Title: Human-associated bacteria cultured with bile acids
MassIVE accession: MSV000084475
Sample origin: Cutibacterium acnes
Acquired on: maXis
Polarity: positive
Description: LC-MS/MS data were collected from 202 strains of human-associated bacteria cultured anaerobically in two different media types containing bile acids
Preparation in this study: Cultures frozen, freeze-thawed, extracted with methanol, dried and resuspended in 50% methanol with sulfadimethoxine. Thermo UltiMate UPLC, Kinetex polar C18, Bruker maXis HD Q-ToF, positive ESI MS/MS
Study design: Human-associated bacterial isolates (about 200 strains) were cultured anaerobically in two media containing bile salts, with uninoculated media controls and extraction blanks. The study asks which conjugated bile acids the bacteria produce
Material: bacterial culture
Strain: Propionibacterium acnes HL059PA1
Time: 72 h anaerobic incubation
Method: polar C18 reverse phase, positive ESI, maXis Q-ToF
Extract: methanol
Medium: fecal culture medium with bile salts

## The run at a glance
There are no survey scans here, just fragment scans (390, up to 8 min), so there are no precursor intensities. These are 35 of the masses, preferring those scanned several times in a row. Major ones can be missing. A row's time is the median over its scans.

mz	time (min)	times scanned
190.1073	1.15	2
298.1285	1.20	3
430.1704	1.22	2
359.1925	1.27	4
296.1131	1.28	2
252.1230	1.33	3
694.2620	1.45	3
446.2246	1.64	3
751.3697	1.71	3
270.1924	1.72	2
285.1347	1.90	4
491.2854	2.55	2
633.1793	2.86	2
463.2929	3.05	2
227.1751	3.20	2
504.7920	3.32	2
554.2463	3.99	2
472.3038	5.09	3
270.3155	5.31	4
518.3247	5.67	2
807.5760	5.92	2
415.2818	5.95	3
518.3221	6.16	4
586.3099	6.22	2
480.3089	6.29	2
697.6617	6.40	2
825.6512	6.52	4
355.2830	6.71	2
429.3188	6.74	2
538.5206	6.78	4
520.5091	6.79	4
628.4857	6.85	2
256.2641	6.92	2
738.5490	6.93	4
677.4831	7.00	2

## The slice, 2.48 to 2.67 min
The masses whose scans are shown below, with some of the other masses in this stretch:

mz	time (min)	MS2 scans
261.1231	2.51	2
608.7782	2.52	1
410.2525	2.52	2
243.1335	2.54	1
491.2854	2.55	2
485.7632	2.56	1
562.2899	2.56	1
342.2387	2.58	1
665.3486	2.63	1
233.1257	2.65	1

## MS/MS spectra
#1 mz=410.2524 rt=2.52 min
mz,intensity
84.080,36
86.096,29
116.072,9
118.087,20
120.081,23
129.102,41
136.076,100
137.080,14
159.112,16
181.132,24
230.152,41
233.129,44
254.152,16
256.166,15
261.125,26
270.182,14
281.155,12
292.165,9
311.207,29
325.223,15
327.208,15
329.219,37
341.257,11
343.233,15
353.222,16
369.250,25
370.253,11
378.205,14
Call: Fragments with one fitting formula: 129.102 C6H13N2O+, 120.081 C8H10N+, 118.087 C5H12NO2+, 86.096 C5H12N+, 84.080 C5H10N+. Formula: undetermined. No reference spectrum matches.

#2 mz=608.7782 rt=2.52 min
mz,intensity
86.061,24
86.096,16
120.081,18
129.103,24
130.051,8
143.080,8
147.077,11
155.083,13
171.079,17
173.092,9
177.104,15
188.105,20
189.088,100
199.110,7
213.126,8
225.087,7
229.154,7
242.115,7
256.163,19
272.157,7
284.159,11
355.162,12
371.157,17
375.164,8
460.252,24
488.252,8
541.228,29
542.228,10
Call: Fragments with one fitting formula: 129.103 C6H13N2O+, 120.081 C8H10N+, 86.096 C5H12N+, 86.061 C4H8NO+. Formula: undetermined. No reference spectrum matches.

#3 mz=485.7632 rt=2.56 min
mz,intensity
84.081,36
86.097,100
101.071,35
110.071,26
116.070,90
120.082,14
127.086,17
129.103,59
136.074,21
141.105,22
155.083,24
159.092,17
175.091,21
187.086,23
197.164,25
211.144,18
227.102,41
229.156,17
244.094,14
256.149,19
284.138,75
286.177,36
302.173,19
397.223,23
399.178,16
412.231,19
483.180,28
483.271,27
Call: Fragments with one fitting formula: 129.103 C6H13N2O+, 116.070 C5H10NO2+, 110.071 C5H8N3+, 101.071 C4H9N2O+, 86.097 C5H12N+, 84.081 C5H10N+. Formula: undetermined. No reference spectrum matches.

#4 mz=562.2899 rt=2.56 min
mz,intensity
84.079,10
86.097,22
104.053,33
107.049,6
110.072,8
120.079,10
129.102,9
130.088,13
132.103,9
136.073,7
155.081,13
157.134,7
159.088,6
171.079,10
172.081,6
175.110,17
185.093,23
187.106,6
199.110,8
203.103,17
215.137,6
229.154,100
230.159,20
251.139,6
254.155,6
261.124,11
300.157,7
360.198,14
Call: Likely formula C24H43N5O8S ([M+H]+, ion C24H44N5O8S+). This scan alone may not settle the call. Confidence 0.92.
Fragment ions: 86.097 = C5H12N+ | 104.053 = C4H10NS+ | 107.049 = C7H7O+ | 110.072 = C5H8N3+ | 129.102 = C6H13N2O+ | 132.103 = C6H14NO2+ | 155.081 = C7H11N2O2+ | 157.134 = C8H17N2O+ | 159.088 = C5H11N4O2+ | 175.110 = C10H13N3+• | 203.103 = C8H15N2O4+ | 229.154 = C11H21N2O3+ | 251.139 = C13H19N2O3+ | 261.124 = C14H17N2O3+ | 360.198 = C21H30NO2S+

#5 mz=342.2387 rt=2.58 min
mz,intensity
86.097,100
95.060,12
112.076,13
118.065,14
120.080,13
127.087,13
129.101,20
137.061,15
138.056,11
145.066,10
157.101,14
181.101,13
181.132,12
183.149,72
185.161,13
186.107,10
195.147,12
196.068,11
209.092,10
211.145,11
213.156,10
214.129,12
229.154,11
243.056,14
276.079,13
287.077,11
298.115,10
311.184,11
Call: Best ion formula, uncertain: C17H32N3O4+. Confidence 0.80.
Chance of each structure for C17H31N3O4 [M+H]+: 0.04 Pro-Ile-Ile, CCC(C)C(NC(=O)C(NC(=O)C1CCCN1)C(C)CC)C(=O)O | 0.04 Pro-Leu-Ile, CCC(C)C(NC(=O)C(CC(C)C)NC(=O)C1CCCN1)C(=O)O | 0.03 CC(C)CC(N)C(=O)N1CCC(C(=O)NC(C(=O)O)C(C)C)CC1 | 0.89 not listed
Fragment ions: 86.097 = C5H12N+ | 95.060 = C5H7N2+ | 112.076 = C6H10NO+ | 118.065 = C8H8N+ | 120.080 = C8H10N+ | 127.087 = C6H11N2O+ | 157.101 = C12H13+ | 181.101 = C14H13+ | 183.149 = C10H19N2O+ | 211.145 = C11H19N2O2+ | 229.154 = C11H21N2O3+

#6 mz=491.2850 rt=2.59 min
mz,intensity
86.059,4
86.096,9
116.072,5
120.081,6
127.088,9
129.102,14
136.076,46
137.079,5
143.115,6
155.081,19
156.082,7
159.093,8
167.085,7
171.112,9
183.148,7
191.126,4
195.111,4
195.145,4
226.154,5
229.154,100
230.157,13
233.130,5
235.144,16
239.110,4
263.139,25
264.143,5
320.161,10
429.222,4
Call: Best ion formula, uncertain: C25H39N4O6+. Confidence 0.57.
Chance of each structure for C25H38N4O6 [M+H]+: 0.34 tyrosyl-l-valyl-l-prolyl-l-leucine, CC(C)CC(NC(=O)C1CCCN1C(=O)C(NC(=O)C(N)Cc1ccc(O)cc1)C(C)C)C(=O)O | 0.66 not listed
Fragment ions: 86.059 = C4H8NO+ | 86.096 = C5H12N+ | 120.081 = C8H10N+ | 129.102 = C6H13N2O+ | 136.076 = C8H10NO+ | 155.081 = C7H11N2O2+ | 167.085 = C13H11+ | 171.112 = C8H15N2O2+ | 183.148 = C10H19N2O+ | 226.154 = C11H20N3O2+ | 229.154 = C11H21N2O3+ | 235.144 = C13H19N2O2+ | 263.139 = C14H19N2O3+ | 320.161 = C16H22N3O4+

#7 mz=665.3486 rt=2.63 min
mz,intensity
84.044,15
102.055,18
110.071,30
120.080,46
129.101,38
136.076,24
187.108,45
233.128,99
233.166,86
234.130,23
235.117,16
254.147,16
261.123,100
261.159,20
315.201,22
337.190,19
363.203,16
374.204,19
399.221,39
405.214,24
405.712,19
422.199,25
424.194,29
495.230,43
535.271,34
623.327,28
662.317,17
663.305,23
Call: Fragments with one fitting formula: 136.076 C8H10NO+, 120.080 C8H10N+, 110.071 C5H8N3+, 102.055 C4H8NO2+, 84.044 C4H6NO+. Formula: undetermined. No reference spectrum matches.

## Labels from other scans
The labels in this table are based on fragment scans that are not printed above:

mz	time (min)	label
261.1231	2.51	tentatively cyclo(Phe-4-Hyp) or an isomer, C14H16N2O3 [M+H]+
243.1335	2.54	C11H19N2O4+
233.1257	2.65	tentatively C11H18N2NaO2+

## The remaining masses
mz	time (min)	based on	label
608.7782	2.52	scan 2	unassigned
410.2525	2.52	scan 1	unassigned
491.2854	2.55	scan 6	tentatively C25H39N4O6+
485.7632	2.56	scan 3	unassigned
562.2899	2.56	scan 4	probably C24H43N5O8S [M+H]+
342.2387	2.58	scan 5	tentatively C17H32N3O4+
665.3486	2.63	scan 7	unassigned